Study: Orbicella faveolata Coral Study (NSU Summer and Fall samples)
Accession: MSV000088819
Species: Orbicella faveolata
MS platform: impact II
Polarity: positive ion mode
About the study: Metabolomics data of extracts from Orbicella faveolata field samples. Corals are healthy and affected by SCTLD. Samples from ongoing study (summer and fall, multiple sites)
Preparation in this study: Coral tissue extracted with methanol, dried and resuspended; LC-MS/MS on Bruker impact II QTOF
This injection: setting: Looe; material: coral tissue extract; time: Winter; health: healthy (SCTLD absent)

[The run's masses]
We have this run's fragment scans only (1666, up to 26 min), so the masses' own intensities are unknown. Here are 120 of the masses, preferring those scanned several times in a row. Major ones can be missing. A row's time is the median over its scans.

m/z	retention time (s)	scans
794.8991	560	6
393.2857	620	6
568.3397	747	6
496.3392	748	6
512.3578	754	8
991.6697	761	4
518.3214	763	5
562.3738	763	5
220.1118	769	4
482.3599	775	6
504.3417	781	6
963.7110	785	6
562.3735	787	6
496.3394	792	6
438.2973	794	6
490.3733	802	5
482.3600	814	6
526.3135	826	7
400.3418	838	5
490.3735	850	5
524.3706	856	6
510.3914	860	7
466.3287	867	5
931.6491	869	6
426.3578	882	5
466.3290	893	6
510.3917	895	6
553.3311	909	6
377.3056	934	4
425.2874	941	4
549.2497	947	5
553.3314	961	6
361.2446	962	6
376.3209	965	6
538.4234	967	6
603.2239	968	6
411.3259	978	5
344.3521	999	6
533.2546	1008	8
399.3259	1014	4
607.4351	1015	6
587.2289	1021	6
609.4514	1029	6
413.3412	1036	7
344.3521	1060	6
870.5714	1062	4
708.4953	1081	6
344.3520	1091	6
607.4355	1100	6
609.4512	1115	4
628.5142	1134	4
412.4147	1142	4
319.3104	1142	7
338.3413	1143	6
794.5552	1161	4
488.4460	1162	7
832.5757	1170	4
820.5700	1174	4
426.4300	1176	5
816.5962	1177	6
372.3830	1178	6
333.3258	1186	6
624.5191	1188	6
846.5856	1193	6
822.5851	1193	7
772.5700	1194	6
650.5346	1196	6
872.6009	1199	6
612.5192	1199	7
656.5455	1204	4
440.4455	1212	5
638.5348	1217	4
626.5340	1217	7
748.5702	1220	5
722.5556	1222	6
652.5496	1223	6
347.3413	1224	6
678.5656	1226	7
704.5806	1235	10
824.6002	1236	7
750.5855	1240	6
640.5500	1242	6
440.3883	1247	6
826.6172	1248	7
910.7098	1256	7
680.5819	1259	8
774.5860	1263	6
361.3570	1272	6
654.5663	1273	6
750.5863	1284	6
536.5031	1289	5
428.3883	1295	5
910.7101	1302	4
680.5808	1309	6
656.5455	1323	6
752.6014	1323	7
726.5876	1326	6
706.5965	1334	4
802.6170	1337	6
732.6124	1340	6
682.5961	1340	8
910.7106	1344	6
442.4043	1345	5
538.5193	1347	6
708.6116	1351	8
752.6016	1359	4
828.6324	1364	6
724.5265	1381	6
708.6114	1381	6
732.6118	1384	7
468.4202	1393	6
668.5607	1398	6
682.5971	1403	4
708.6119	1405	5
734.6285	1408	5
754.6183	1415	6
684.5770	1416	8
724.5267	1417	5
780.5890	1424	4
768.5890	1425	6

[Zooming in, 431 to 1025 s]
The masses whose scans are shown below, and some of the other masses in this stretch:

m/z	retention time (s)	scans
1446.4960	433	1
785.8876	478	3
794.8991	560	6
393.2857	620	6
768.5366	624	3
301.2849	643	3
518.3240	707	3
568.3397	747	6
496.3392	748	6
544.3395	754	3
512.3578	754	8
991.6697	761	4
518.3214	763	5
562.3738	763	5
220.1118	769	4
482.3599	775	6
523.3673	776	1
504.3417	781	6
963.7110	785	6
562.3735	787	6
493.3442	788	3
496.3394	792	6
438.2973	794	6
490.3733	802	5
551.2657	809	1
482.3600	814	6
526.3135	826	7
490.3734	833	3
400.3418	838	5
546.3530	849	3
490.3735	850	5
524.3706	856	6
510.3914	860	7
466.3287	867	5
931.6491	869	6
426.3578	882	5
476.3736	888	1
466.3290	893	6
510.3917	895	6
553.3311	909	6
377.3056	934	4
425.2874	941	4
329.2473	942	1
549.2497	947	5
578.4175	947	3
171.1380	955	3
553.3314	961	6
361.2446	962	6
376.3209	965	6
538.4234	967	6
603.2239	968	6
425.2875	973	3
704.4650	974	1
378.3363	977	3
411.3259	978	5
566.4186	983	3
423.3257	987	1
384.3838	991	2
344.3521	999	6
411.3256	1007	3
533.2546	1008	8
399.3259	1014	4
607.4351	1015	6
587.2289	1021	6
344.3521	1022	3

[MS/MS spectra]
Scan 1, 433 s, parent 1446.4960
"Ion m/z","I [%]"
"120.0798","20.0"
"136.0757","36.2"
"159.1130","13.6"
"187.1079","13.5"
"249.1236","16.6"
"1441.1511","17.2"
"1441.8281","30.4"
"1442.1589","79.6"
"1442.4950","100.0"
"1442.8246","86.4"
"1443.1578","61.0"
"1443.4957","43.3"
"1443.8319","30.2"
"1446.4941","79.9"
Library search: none. No formula scored well. By mass alone: 159.1130 C7H15N2O2+, 136.0757 C8H10NO+.

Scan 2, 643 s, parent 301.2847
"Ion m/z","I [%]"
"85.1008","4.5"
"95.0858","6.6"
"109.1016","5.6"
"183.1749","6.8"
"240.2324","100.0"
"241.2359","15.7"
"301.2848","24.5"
Likely lauramidopropyl dimethylamine oxide, CCCCCCCCCCCC(=O)NCCC[N+](C)(C)[O-] or a close isomer (C17H36N2O2, [M+H]+). Estimated probability 0.76.
Peaks:
- m/z 301.2848 C17H37N2O2+ (precursor)
- m/z 240.2324 C15H30NO+ loss of C2H7NO
- m/z 183.1749 C12H23O+
- m/z 109.1016 C8H13+
- m/z 95.0858 C7H11+
- m/z 85.1008 C6H13+

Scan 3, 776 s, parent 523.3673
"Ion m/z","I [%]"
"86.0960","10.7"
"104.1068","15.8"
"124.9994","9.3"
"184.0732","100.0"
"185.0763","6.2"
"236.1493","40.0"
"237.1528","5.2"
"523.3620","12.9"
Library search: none. No formula scored well. By mass alone: 104.1068 C5H14NO+, 86.0960 C5H12N+.

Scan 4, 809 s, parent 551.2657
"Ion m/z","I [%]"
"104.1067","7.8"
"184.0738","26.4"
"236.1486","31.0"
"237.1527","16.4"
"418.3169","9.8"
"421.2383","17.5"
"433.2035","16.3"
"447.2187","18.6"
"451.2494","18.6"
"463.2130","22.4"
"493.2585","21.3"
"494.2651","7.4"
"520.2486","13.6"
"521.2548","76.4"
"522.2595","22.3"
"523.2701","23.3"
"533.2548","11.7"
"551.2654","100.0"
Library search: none. Ranked ion formulas (unconfirmed): C31H37F2N4OS+, score 0.74. If right, neutral C31H36F2N4OS, [M+H]+. If C31H37F2N4OS+: fragment formulas: 533.2548 C31H35F2N4S+, 523.2701 C30H37F2N4S+, 521.2548 C30H35F2N4S+, 494.2651 C29H37FN3OS+, 451.2494 C29H31N4O+, 447.2187 C26H31N4OS+, 433.2035 C25H29N4OS+, 237.1527 C9H19F2N4O+, 236.1486 C11H23FNOS+, 104.1067 C5H14NO+. Mass differences fit H2O to 533.2548, CO to 523.2701, CH2O to 521.2548.

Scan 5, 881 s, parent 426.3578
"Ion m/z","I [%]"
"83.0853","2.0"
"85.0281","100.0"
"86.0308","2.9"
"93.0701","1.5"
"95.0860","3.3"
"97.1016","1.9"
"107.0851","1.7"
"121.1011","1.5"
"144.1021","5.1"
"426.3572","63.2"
The ion is C25H48NO4+. Estimated probability 1.00.
Peaks:
- m/z 426.3572 C25H48NO4+ (precursor)
- m/z 144.1021 C7H14NO2+
- m/z 85.0281 C4H5O2+

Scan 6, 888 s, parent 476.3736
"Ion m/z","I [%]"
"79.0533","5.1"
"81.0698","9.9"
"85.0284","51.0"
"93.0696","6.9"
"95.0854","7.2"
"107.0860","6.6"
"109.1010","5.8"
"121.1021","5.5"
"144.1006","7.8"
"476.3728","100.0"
The ion is C29H50NO4+. Estimated probability 1.00.
Peaks:
- m/z 476.3728 C29H50NO4+ (precursor)
- m/z 109.1010 C8H13+
- m/z 107.0860 C8H11+
- m/z 95.0854 C7H11+
- m/z 93.0696 C7H9+
- m/z 85.0284 C4H5O2+
- m/z 81.0698 C6H9+
- m/z 79.0533 C6H7+

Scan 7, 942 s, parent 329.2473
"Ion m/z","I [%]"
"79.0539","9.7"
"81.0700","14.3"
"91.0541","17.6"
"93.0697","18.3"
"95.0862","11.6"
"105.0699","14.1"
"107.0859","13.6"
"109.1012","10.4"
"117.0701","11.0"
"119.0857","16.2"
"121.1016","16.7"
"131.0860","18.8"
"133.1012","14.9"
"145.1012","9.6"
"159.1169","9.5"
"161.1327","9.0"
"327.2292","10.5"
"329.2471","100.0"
The ion is C22H33O2+. Estimated probability 1.00.
Peaks:
- m/z 329.2471 C22H33O2+ (precursor)
- m/z 161.1327 C12H17+
- m/z 159.1169 C12H15+
- m/z 145.1012 C11H13+
- m/z 133.1012 C10H13+
- m/z 131.0860 C10H11+
- m/z 121.1016 C9H13+
- m/z 119.0857 C9H11+
- m/z 117.0701 C9H9+
- m/z 109.1012 C8H13+
- m/z 107.0859 C8H11+
- m/z 105.0699 C8H9+
- m/z 95.0862 C7H11+
- m/z 93.0697 C7H9+
- m/z 91.0541 C7H7+
- m/z 81.0700 C6H9+
- m/z 79.0539 C6H7+

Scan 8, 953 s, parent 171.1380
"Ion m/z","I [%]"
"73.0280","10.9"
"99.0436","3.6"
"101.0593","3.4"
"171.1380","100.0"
Likely formula C10H18O2 ([M+H]+, ion C10H19O2+). Estimated probability 0.94.
Peaks:
- m/z 171.1380 C10H19O2+ (precursor)
- m/z 101.0593 C5H9O2+ loss of C5H10
- m/z 99.0436 C5H7O2+ loss of C5H12
- m/z 73.0280 C3H5O2+ loss of C7H14

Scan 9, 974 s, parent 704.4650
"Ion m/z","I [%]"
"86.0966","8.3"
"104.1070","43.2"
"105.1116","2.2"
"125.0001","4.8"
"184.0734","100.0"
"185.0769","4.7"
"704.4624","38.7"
Level 3: PC O-32:8 | C40H66NO7P | [M+H]+.
Peaks:
- m/z 704.4624 C40H67NO7P+ (precursor)
- m/z 125.0001 C2H6O4P+
- m/z 104.1070 C5H14NO+
- m/z 86.0966 C5H12N+

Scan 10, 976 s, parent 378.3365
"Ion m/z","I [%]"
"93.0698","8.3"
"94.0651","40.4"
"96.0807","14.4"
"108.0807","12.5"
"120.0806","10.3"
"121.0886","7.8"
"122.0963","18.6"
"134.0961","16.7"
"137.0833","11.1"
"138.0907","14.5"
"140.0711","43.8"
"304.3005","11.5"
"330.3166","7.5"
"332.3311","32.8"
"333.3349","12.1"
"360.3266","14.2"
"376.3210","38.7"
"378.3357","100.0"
Likely formula C24H43NO2 ([M+H]+, ion C24H44NO2+). Estimated probability 0.87.
Peaks:
- m/z 378.3357 C24H44NO2+ (precursor)
- m/z 360.3266 C24H42NO+ loss of H2O
- m/z 332.3311 C23H42N+ loss of CH2O2
- m/z 330.3166 C23H40N+ loss of CH4O2
- m/z 304.3005 C21H38N+ loss of C3H6O2
- m/z 140.0711 C7H10NO2+
- m/z 138.0907 C8H12NO+
- m/z 137.0833 C8H11NO+•
- m/z 134.0961 C9H12N+
- m/z 122.0963 C8H12N+
- m/z 121.0886 C8H11N+•
- m/z 120.0806 C8H10N+
- m/z 108.0807 C7H10N+
- m/z 96.0807 C6H10N+
- m/z 94.0651 C6H8N+
- m/z 93.0698 C7H9+

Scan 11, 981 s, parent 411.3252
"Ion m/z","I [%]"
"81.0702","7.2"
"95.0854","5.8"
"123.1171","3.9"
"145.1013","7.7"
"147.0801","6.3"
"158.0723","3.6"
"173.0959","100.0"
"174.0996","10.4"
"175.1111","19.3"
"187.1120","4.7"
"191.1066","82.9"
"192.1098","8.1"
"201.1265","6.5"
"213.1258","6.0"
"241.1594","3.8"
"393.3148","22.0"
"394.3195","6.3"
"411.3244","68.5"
The ion is C28H43O2+. Estimated probability 1.00.
Peaks:
- m/z 411.3244 C28H43O2+ (precursor)
- m/z 393.3148 C28H41O+ loss of H2O
- m/z 201.1265 C14H17O+
- m/z 191.1066 C12H15O2+
- m/z 187.1120 C13H15O+
- m/z 175.1111 C12H15O+
- m/z 173.0959 C12H13O+
- m/z 147.0801 C10H11O+
- m/z 145.1013 C11H13+
- m/z 95.0854 C7H11+
- m/z 81.0702 C6H9+

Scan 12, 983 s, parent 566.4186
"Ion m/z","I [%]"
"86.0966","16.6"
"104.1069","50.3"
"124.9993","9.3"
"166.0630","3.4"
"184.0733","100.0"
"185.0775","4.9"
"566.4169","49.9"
LPC 21:0, C29H60NO7P, [M+H]+; lysophosphatidylcholine by its class-specific fragments.
Peaks:
- m/z 566.4169 C29H61NO7P+ (precursor)
- m/z 124.9993 C2H6O4P+
- m/z 104.1069 C5H14NO+
- m/z 86.0966 C5H12N+

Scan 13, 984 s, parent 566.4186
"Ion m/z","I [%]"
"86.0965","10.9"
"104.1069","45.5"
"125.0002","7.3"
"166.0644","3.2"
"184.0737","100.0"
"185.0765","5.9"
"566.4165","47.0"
Fragments are those of a lysophosphatidylcholine. Mass fits LPC 21:0, C29H60NO7P, as [M+H]+.
Peaks:
- m/z 566.4165 C29H61NO7P+ (precursor)
- m/z 125.0002 C2H6O4P+
- m/z 104.1069 C5H14NO+
- m/z 86.0965 C5H12N+

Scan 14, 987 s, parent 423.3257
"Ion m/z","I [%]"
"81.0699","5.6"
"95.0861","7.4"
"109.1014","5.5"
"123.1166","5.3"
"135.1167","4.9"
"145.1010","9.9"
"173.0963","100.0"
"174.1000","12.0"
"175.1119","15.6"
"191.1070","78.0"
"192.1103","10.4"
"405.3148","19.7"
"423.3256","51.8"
The ion is C29H43O2+. Estimated probability 1.00.
Peaks:
- m/z 423.3256 C29H43O2+ (precursor)
- m/z 405.3148 C29H41O+ loss of H2O
- m/z 191.1070 C12H15O2+
- m/z 175.1119 C12H15O+
- m/z 173.0963 C12H13O+
- m/z 145.1010 C11H13+
- m/z 135.1167 C10H15+
- m/z 123.1166 C9H15+
- m/z 109.1014 C8H13+
- m/z 95.0861 C7H11+
- m/z 81.0699 C6H9+

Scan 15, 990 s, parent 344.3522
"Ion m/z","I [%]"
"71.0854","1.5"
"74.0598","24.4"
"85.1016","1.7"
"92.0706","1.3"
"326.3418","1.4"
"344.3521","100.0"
Likely formula C21H45NO2 ([M+H]+, ion C21H46NO2+). Estimated probability 0.99.
Peaks:
- m/z 344.3521 C21H46NO2+ (precursor)
- m/z 326.3418 C21H44NO+ loss of H2O
- m/z 92.0706 C3H10NO2+
- m/z 85.1016 C6H13+
- m/z 74.0598 C3H8NO+
- m/z 71.0854 C5H11+
Structure candidates for C21H45NO2 [M+H]+, most likely first:
- 1-amino-3-octadecoxypropan-2-ol, CCCCCCCCCCCCCCCCCCOCC(O)CN: 11%
- 2-amino-3-octadecoxypropan-1-ol, CCCCCCCCCCCCCCCCCCOCC(N)CO: 4%
- not listed: 85%

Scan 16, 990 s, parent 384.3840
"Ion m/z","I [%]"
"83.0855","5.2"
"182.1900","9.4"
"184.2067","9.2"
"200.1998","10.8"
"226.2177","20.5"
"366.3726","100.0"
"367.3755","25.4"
The ion is C24H50NO2+. Estimated probability 0.98.
Peaks:
- m/z 366.3726 C24H48NO+ loss of H2O
- m/z 200.1998 C12H26NO+
- m/z 184.2067 C12H26N+
- m/z 182.1900 C12H24N+
- m/z 83.0855 C6H11+
Structure candidates for C24H49NO2 [M+H]+, most likely first:
- NAE 22:0, CCCCCCCCCCCCCCCCCCCCCC(=O)NCCO: 11%
- not listed: 89%

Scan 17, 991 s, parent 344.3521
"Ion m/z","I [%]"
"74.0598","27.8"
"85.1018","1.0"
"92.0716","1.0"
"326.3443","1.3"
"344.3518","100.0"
Likely formula C21H45NO2 ([M+H]+, ion C21H46NO2+). Estimated probability 0.99.
Peaks:
- m/z 344.3518 C21H46NO2+ (precursor)
- m/z 74.0598 C3H8NO+
Structure candidates for C21H45NO2 [M+H]+, most likely first:
- 1-amino-3-octadecoxypropan-2-ol, CCCCCCCCCCCCCCCCCCOCC(O)CN: 11%
- 2-amino-3-octadecoxypropan-1-ol, CCCCCCCCCCCCCCCCCCOCC(N)CO: 4%
- not listed: 85%

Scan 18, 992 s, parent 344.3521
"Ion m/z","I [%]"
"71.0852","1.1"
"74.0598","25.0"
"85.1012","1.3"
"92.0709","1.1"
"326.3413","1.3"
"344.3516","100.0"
Likely formula C21H45NO2 ([M+H]+, ion C21H46NO2+). Estimated probability 0.99.
Peaks:
- m/z 344.3516 C21H46NO2+ (precursor)
- m/z 326.3413 C21H44NO+ loss of H2O
- m/z 92.0709 C3H10NO2+
- m/z 85.1012 C6H13+
- m/z 74.0598 C3H8NO+
- m/z 71.0852 C5H11+
Structure candidates for C21H45NO2 [M+H]+, most likely first:
- 1-amino-3-octadecoxypropan-2-ol, CCCCCCCCCCCCCCCCCCOCC(O)CN: 11%
- 2-amino-3-octadecoxypropan-1-ol, CCCCCCCCCCCCCCCCCCOCC(N)CO: 4%
- not listed: 85%

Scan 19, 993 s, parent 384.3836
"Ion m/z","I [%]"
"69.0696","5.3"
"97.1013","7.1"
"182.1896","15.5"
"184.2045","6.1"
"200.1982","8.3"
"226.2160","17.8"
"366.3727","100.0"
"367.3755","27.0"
The ion is C24H50NO2+. Estimated probability 0.99.
Peaks:
- m/z 366.3727 C24H48NO+ loss of H2O
- m/z 226.2160 C14H28NO+
- m/z 182.1896 C12H24N+
- m/z 97.1013 C7H13+
- m/z 69.0696 C5H9+

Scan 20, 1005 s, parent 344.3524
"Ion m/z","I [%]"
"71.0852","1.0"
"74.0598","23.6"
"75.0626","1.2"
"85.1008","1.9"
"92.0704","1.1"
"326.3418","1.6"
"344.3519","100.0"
Likely formula C21H45NO2 ([M+H]+, ion C21H46NO2+). Estimated probability 0.99.
Peaks:
- m/z 344.3519 C21H46NO2+ (precursor)
- m/z 326.3418 C21H44NO+ loss of H2O
- m/z 92.0704 C3H10NO2+
- m/z 85.1008 C6H13+
- m/z 74.0598 C3H8NO+
- m/z 71.0852 C5H11+
Structure candidates for C21H45NO2 [M+H]+, most likely first:
- 1-amino-3-octadecoxypropan-2-ol, CCCCCCCCCCCCCCCCCCOCC(O)CN: 11%
- 2-amino-3-octadecoxypropan-1-ol, CCCCCCCCCCCCCCCCCCOCC(N)CO: 4%
- not listed: 85%

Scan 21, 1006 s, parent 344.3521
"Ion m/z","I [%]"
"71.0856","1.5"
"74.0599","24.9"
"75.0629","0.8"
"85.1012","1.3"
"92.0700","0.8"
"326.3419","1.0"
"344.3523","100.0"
Likely formula C21H45NO2 ([M+H]+, ion C21H46NO2+). Estimated probability 0.99.
Peaks:
- m/z 344.3523 C21H46NO2+ (precursor)
- m/z 85.1012 C6H13+
- m/z 74.0599 C3H8NO+
- m/z 71.0856 C5H11+
Structure candidates for C21H45NO2 [M+H]+, most likely first:
- 1-amino-3-octadecoxypropan-2-ol, CCCCCCCCCCCCCCCCCCOCC(O)CN: 11%
- 2-amino-3-octadecoxypropan-1-ol, CCCCCCCCCCCCCCCCCCOCC(N)CO: 4%
- not listed: 85%

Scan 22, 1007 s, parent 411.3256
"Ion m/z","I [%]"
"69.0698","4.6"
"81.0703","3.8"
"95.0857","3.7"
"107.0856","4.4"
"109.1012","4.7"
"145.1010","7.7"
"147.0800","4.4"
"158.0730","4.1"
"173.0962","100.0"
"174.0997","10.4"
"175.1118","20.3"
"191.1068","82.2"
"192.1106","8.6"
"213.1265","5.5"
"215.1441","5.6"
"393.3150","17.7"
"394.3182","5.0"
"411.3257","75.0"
The ion is C28H43O2+. Estimated probability 1.00.
Peaks:
- m/z 411.3257 C28H43O2+ (precursor)
- m/z 393.3150 C28H41O+ loss of H2O
- m/z 215.1441 C15H19O+
- m/z 213.1265 C15H17O+
- m/z 191.1068 C12H15O2+
- m/z 175.1118 C12H15O+
- m/z 173.0962 C12H13O+
- m/z 147.0800 C10H11O+
- m/z 145.1010 C11H13+
- m/z 109.1012 C8H13+
- m/z 107.0856 C8H11+
- m/z 69.0698 C5H9+

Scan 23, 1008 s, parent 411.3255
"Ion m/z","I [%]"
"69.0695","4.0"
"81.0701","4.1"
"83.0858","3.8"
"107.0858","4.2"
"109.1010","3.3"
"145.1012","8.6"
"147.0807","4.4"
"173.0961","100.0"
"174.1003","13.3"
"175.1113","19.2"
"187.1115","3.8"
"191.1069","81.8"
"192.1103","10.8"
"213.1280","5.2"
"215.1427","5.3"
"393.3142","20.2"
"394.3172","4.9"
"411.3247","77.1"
The ion is C28H43O2+. Estimated probability 1.00. Likely class: Steroids and steroid derivatives.
Peaks:
- m/z 411.3247 C28H43O2+ (precursor)
- m/z 393.3142 C28H41O+ loss of H2O
- m/z 215.1427 C15H19O+
- m/z 213.1280 C15H17O+
- m/z 191.1069 C12H15O2+
- m/z 175.1113 C12H15O+
- m/z 173.0961 C12H13O+
- m/z 147.0807 C10H11O+
- m/z 145.1012 C11H13+
- m/z 107.0858 C8H11+
- m/z 81.0701 C6H9+
- m/z 69.0695 C5H9+

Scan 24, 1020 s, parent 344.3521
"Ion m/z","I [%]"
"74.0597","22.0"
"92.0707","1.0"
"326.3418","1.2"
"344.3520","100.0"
Likely formula C21H45NO2 ([M+H]+, ion C21H46NO2+). Estimated probability 0.99.
Peaks:
- m/z 344.3520 C21H46NO2+ (precursor)
- m/z 326.3418 C21H44NO+ loss of H2O
- m/z 92.0707 C3H10NO2+
- m/z 74.0597 C3H8NO+
Structure candidates for C21H45NO2 [M+H]+, most likely first:
- 1-amino-3-octadecoxypropan-2-ol, CCCCCCCCCCCCCCCCCCOCC(O)CN: 11%
- 2-amino-3-octadecoxypropan-1-ol, CCCCCCCCCCCCCCCCCCOCC(N)CO: 4%
- not listed: 85%

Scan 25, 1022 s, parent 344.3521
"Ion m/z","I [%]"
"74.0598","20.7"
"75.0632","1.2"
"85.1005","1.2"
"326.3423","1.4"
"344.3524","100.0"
Likely formula C21H45NO2 ([M+H]+, ion C21H46NO2+). Estimated probability 0.99.
Peaks:
- m/z 344.3524 C21H46NO2+ (precursor)
- m/z 326.3423 C21H44NO+ loss of H2O
- m/z 85.1005 C6H13+
- m/z 74.0598 C3H8NO+
Structure candidates for C21H45NO2 [M+H]+, most likely first:
- 1-amino-3-octadecoxypropan-2-ol, CCCCCCCCCCCCCCCCCCOCC(O)CN: 11%
- 2-amino-3-octadecoxypropan-1-ol, CCCCCCCCCCCCCCCCCCOCC(N)CO: 4%
- not listed: 85%

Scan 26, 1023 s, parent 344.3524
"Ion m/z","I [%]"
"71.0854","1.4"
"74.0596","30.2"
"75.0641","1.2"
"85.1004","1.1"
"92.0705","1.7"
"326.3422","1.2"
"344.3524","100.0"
Likely formula C21H45NO2 ([M+H]+, ion C21H46NO2+). Estimated probability 0.99.
Peaks:
- m/z 344.3524 C21H46NO2+ (precursor)
- m/z 92.0705 C3H10NO2+
- m/z 74.0596 C3H8NO+
- m/z 71.0854 C5H11+
Structure candidates for C21H45NO2 [M+H]+, most likely first:
- 1-amino-3-octadecoxypropan-2-ol, CCCCCCCCCCCCCCCCCCOCC(O)CN: 11%
- 2-amino-3-octadecoxypropan-1-ol, CCCCCCCCCCCCCCCCCCOCC(N)CO: 4%
- not listed: 85%

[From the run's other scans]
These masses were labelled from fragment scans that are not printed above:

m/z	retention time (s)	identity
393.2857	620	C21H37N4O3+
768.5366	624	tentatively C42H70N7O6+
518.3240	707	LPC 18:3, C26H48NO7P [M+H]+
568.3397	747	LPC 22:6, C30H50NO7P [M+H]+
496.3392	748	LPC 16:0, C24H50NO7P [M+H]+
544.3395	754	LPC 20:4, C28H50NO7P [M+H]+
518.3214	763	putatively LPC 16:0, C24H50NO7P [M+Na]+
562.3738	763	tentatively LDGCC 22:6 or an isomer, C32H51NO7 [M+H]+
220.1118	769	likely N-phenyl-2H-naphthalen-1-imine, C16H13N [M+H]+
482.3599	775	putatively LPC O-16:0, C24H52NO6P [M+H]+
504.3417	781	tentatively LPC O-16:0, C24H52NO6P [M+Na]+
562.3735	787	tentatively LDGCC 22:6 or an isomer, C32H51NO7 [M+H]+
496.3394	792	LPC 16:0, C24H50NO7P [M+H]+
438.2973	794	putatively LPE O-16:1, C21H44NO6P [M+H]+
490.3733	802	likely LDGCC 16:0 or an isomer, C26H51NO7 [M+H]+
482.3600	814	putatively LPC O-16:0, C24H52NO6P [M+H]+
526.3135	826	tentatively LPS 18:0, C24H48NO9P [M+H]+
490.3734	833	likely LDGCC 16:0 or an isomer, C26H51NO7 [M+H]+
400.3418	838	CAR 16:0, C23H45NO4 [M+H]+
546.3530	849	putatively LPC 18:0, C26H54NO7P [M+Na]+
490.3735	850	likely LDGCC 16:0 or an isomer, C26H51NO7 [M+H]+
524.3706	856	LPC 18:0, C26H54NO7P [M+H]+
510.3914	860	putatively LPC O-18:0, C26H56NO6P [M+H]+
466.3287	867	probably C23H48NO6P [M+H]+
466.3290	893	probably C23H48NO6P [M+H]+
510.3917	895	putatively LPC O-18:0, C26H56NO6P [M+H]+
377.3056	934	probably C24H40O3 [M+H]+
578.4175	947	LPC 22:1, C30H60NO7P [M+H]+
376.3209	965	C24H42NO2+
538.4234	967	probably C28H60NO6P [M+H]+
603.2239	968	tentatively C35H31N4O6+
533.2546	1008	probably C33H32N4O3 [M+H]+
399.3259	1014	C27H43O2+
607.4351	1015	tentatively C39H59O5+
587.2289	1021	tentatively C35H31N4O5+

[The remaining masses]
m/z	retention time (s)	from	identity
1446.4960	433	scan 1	no label
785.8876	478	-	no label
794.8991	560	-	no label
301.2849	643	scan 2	likely lauramidopropyl dimethylamine oxide or an isomer, C17H36N2O2 [M+H]+, usually a lab contaminant
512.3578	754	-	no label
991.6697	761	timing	probably [2M+H]+ of the molecule that gives 518.3214 (putatively LPC 16:0)
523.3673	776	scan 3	no label
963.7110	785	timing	probably [2M+H]+ of the molecule that gives 504.3417 (tentatively LPC O-16:0)
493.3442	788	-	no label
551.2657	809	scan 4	no label
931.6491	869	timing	probably [2M+H]+ of the molecule that gives 466.3287 (C23H48NO6P)
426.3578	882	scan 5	C25H48NO4+
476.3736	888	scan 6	C29H50NO4+
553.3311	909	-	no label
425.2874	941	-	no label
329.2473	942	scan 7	C22H33O2+
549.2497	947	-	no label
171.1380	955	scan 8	probably C10H18O2 [M+H]+
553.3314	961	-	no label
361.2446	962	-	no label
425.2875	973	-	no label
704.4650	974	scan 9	PC O-32:8, C40H66NO7P [M+H]+
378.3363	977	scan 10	probably C24H43NO2 [M+H]+
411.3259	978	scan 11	C28H43O2+
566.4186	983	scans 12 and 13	LPC 21:0, C29H60NO7P [M+H]+
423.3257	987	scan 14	C29H43O2+
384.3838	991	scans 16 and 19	C24H50NO2+
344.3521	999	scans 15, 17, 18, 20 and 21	probably C21H45NO2 [M+H]+
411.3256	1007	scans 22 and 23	C28H43O2+
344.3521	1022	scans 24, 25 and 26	probably C21H45NO2 [M+H]+

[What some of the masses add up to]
- At 763 s, 2 masses probably come from one molecule, putatively LPC 16:0 (C24H50NO7P): 518.3214 [M+Na]+ and 991.6697 [2M+H]+.
- At 781 s, 2 masses probably come from one molecule, tentatively LPC O-16:0 (C24H52NO6P): 504.3417 [M+Na]+ and 963.7110 [2M+H]+.
- At 867 s, 2 masses probably come from one molecule, C23H48NO6P: 466.3287 [M+H]+ and 931.6491 [2M+H]+.